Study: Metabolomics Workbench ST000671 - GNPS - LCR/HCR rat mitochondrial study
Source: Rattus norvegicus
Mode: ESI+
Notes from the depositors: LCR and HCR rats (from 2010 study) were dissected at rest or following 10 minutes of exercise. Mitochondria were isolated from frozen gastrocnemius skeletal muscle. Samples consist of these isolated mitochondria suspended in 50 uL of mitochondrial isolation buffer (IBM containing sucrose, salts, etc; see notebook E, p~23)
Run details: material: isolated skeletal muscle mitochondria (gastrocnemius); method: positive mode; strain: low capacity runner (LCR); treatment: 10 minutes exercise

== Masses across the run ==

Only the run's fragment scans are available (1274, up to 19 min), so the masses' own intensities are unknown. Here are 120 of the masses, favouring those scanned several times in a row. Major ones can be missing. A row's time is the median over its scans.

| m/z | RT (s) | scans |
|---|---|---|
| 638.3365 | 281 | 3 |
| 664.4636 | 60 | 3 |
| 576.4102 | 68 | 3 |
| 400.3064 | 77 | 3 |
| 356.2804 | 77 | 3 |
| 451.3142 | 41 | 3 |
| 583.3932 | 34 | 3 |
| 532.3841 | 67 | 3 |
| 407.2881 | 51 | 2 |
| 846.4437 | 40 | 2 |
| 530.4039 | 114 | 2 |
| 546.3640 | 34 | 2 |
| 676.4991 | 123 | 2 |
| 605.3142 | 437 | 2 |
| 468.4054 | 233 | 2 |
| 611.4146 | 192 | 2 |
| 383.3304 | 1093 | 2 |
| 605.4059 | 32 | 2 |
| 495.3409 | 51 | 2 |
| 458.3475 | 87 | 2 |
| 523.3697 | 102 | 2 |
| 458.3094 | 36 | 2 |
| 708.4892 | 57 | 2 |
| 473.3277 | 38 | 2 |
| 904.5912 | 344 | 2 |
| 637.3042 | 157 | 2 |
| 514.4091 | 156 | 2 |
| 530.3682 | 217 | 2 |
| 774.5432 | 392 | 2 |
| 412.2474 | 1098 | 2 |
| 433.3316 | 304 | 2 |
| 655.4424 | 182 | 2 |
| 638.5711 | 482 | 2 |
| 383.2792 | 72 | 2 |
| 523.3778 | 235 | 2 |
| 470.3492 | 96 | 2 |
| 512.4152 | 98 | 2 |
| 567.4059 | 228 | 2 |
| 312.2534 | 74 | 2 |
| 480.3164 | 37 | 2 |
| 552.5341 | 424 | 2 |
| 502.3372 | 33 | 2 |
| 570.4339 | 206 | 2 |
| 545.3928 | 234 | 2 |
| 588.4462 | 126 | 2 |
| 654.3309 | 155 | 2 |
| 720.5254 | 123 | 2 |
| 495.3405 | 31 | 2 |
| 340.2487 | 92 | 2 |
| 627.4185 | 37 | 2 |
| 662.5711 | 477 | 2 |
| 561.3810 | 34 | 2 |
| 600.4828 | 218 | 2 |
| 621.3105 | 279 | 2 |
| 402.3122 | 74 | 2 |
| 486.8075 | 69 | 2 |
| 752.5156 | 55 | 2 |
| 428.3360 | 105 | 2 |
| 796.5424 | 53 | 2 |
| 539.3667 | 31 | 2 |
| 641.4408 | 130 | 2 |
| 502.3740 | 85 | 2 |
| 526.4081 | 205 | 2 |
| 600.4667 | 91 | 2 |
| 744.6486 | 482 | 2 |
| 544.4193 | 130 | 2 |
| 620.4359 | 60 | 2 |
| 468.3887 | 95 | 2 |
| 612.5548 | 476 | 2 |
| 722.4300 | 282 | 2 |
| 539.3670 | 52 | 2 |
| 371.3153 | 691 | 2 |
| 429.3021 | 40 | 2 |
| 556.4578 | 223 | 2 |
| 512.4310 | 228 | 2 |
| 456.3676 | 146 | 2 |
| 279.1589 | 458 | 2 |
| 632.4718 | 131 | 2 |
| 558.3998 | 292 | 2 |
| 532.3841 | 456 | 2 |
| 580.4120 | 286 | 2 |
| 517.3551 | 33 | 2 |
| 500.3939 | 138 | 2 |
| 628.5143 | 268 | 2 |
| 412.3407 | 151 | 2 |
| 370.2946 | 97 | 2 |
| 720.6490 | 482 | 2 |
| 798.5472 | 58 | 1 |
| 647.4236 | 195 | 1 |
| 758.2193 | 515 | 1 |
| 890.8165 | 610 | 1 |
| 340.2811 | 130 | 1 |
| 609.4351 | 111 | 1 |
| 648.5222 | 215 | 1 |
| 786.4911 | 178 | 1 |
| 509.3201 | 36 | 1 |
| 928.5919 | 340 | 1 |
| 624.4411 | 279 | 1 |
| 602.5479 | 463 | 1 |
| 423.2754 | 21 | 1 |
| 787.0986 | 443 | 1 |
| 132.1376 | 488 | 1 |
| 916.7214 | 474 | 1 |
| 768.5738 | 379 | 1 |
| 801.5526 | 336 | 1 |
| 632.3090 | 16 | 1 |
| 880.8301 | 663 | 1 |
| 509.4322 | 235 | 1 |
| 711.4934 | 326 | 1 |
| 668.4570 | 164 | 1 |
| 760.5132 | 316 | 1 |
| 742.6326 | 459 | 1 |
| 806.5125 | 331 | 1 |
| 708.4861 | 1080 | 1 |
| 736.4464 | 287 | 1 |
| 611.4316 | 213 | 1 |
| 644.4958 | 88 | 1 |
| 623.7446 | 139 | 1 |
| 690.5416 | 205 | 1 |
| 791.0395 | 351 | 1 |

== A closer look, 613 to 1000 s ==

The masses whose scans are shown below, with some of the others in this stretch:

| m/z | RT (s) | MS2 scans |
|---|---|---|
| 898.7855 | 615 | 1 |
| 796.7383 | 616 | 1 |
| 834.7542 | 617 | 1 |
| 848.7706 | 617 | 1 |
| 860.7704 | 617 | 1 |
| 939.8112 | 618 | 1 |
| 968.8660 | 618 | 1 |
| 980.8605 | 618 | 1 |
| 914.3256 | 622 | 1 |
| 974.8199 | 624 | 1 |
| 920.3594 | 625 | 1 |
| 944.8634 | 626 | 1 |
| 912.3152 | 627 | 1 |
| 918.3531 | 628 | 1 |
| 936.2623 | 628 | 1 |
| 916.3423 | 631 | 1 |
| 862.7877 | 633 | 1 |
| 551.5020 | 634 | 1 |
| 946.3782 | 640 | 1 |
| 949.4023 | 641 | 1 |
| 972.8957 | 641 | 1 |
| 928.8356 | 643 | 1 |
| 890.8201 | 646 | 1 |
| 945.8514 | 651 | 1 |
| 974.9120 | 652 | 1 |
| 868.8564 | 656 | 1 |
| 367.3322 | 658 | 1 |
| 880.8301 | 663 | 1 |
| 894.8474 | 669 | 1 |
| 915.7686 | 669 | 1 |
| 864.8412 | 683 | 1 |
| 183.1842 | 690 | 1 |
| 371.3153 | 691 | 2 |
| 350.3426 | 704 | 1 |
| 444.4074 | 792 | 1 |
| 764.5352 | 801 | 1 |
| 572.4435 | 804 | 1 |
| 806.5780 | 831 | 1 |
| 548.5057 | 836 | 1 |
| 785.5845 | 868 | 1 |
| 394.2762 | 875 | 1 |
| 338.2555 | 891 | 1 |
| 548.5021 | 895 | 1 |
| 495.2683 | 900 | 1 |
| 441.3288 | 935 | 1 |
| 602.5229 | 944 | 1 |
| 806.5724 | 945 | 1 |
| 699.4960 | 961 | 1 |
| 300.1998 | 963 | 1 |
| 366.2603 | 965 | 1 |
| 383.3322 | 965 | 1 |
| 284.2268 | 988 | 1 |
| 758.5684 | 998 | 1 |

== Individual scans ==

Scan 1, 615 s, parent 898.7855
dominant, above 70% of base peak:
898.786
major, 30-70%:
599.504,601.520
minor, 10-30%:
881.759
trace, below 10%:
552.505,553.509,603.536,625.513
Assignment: Lipid: TG 54:5 (C57H100O6, [M+NH4]+).
Annotated peaks:
- 898.786: C57H104NO6+ (precursor)
- 881.759: C57H101O6+ (NH3 lost)
- 603.536: C39H71O4+
- 601.520: C39H69O4+
- 599.504: C39H67O4+

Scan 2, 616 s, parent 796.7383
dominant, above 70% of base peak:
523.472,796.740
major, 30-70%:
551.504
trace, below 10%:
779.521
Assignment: Lipid: TG 46:0 (C49H94O6, [M+NH4]+).
Annotated peaks:
- 796.740: C49H98NO6+ (precursor)
- 551.504: C35H67O4+
- 523.472: C33H63O4+

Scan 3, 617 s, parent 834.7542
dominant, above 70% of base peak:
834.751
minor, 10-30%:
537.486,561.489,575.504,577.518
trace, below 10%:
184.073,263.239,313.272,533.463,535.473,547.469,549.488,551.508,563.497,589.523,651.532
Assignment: Lipid: TG 49:2 (C52H96O6, [M+NH4]+).
Annotated peaks:
- 834.751: C52H100NO6+ (precursor)
- 577.518: C37H69O4+
- 575.504: C37H67O4+
- 561.489: C36H65O4+
- 549.488: C35H65O4+
- 537.486: C34H65O4+
- 535.473: C34H63O4+

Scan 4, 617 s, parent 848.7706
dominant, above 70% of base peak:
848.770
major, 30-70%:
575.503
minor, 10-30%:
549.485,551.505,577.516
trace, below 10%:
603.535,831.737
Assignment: Lipid: TG 50:2 (C53H98O6, [M+NH4]+).
Annotated peaks:
- 848.770: C53H102NO6+ (precursor)
- 603.535: C39H71O4+
- 577.516: C37H69O4+
- 575.503: C37H67O4+
- 551.505: C35H67O4+
- 549.485: C35H65O4+

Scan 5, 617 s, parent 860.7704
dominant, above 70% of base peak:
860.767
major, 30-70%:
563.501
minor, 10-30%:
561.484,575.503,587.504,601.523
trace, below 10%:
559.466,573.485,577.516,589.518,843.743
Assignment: [M+NH4]+ of TG 51:3, C54H98O6 (rule-based lipid annotation). Sum composition; the individual chains are not resolved.
Annotated peaks:
- 860.767: C54H102NO6+ (precursor)
- 843.743: C54H99O6+ (NH3 lost)
- 601.523: C39H69O4+
- 589.518: C38H69O4+
- 587.504: C38H67O4+
- 577.516: C37H69O4+
- 575.503: C37H67O4+
- 573.485: C37H65O4+

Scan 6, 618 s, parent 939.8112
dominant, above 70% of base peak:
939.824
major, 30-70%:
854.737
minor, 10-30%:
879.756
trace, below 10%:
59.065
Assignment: Tentative composition C59H107N2O6+. Another ion of the same compound would help confirm this.
Annotated peaks:
- 939.824: C59H107N2O6+ (precursor)
- 879.756: C56H99N2O5+ (C3H8O lost)

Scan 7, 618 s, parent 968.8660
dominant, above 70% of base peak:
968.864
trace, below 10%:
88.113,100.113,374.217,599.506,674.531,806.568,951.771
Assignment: Tentative composition C62H114NO6+.

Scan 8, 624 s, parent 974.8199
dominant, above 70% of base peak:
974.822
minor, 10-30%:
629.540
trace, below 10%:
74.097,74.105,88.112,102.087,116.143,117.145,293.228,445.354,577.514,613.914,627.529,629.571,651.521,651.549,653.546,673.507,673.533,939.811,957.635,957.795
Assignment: Tentative composition C63H108NO6+.
Annotated peaks:
- 974.822: C63H108NO6+ (precursor)
- 957.795: C63H105O6+ (NH3 lost)
- 673.507: C44H67NO4+•
- 651.521: C42H69NO4+•
- 629.571: C38H77O6+
- 629.540: C40H71NO4+•
- 445.354: C25H49O6+

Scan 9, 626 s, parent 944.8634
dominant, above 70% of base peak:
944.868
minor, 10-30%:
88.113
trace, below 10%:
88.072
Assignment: Tentative composition C60H114NO6+.

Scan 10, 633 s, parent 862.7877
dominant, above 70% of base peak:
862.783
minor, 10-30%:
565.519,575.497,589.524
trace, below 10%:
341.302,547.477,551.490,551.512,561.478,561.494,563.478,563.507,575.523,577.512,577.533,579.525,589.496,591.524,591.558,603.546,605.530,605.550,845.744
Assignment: The ion is C54H104NO6+.

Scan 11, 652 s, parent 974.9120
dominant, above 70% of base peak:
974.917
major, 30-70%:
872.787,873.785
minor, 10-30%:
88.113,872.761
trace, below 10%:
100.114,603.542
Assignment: Tentative composition C62H120NO6+. This scan alone may not settle the call.
Annotated peaks:
- 974.917: C62H120NO6+ (precursor)
- 872.787: C56H104O6+•

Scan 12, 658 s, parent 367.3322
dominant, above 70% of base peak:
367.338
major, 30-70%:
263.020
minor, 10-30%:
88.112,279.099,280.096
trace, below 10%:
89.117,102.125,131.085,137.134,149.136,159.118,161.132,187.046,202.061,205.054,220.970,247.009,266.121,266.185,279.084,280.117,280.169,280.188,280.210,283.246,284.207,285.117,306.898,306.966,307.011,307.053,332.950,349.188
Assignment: Fragments with one fitting formula: 159.118 C12H15+, 131.085 C10H11+, 88.112 C5H14N+. No confident formula. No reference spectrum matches.

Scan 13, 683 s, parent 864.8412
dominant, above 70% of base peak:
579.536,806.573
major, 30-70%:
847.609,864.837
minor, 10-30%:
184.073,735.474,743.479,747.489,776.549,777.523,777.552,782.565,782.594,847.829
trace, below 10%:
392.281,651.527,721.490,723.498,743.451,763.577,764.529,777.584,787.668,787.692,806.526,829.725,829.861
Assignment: Tentative composition C55H110NO5+. This scan alone may not settle the call.

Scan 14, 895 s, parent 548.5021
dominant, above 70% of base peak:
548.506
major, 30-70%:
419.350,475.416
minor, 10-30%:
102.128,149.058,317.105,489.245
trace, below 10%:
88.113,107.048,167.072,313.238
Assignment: [M+NH4]+ of C35H62O3; a weak lead is Irganox 1076, CCCCCCCCCCCCCCCCCCOC(=O)CCc1cc(C(C)(C)C)c(O)c(C(C)(C)C)c1 or something close to it. This scan alone may not settle the call.
Annotated peaks:
- 548.506: C35H66NO3+ (precursor)
- 475.416: C31H55O3+ (C4H11N lost)
- 419.350: C27H47O3+ (C8H19N lost)
- 107.048: C7H7O+

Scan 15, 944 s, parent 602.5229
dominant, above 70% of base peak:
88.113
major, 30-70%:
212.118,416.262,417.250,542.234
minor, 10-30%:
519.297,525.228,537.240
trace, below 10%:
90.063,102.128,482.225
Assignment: Fragments with one fitting formula: 102.128 C6H16N+, 88.113 C5H14N+. No confident formula. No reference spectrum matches.

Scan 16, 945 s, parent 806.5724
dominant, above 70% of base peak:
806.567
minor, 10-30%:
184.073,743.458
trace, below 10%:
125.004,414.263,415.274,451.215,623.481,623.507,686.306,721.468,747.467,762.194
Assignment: Fragments are those of a phosphatidylcholine. Mass fits PC 38:6, C46H80NO8P, as [M+H]+. Only the total of carbons and double bonds is known.
Annotated peaks:
- 806.567: C46H81NO8P+ (precursor)
- 721.468: C40H68NO8P+•
- 184.073: C5H15NO4P+

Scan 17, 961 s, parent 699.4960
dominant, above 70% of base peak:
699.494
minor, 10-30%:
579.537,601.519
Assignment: Ion C37H73NaO8P+, likely [M+Na]+ of C37H73O8P; structure open.
Annotated peaks:
- 699.494: C37H73NaO8P+ (precursor)
- 601.519: C37H70NaO4+ (H3PO4 lost)

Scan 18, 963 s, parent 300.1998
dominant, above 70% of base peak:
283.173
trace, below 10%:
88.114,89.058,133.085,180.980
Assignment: Neutral losses: NH3 to 283.173. Formula candidates: C16H30NO2S+ 0.14. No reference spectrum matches.

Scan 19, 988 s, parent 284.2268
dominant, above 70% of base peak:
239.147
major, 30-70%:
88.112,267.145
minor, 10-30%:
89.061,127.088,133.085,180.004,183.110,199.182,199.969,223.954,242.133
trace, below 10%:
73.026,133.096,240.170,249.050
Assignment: No confident formula. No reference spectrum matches.

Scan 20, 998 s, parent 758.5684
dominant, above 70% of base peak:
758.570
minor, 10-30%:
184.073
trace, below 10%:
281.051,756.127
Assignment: Ion C42H81NO8P+, likely [M+H]+ of C42H80NO8P; structure open. Class: Glycerophospholipids.
Annotated peaks:
- 758.570: C42H81NO8P+ (precursor)
- 184.073: C5H15NO4P+

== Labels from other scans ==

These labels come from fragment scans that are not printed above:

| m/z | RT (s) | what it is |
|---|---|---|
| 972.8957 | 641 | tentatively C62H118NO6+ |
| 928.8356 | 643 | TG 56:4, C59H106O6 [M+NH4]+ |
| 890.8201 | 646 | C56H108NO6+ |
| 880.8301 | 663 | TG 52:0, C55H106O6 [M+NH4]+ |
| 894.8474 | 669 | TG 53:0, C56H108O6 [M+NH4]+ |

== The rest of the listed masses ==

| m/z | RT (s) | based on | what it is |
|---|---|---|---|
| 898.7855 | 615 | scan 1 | TG 54:5, C57H100O6 [M+NH4]+ |
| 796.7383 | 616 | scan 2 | TG 46:0, C49H94O6 [M+NH4]+ |
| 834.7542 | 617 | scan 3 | TG 49:2, C52H96O6 [M+NH4]+ |
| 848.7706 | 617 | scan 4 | TG 50:2, C53H98O6 [M+NH4]+ |
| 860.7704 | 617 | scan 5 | TG 51:3, C54H98O6 [M+NH4]+ |
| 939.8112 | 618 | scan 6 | tentatively C59H107N2O6+ |
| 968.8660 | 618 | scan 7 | tentatively C62H114NO6+ |
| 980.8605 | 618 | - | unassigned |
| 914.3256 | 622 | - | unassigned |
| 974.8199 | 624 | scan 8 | tentatively C63H108NO6+ |
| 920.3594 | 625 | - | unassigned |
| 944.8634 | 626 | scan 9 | tentatively C60H114NO6+ |
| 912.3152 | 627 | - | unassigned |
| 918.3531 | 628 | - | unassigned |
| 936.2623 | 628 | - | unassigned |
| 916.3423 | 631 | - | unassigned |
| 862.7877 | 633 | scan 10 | probably C54H104NO6+ |
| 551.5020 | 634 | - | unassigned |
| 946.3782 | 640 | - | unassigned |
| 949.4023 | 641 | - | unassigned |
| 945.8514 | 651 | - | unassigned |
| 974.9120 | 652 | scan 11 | tentatively C62H120NO6+ |
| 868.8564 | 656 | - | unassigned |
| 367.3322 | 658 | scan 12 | unassigned |
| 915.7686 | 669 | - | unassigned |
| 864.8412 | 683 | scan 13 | tentatively C55H110NO5+ |
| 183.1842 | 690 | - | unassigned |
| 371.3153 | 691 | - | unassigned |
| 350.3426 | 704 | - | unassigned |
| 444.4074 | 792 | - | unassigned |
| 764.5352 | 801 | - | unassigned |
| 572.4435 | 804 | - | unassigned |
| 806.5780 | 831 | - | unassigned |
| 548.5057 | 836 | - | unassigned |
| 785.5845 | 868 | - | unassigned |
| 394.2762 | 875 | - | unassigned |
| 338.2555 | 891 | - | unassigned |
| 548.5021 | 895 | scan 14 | tentatively Irganox 1076 or an isomer, C35H62O3 [M+NH4]+, usually a lab contaminant |
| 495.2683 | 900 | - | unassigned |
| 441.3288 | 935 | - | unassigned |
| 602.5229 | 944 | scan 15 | unassigned |
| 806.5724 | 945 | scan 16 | PC 38:6, C46H80NO8P [M+H]+ |
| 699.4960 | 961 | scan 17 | probably C37H73O8P [M+Na]+ |
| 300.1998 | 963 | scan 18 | unassigned |
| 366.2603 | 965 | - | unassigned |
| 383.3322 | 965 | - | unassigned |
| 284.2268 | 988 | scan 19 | unassigned |
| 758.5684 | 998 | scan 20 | probably C42H80NO8P [M+H]+ |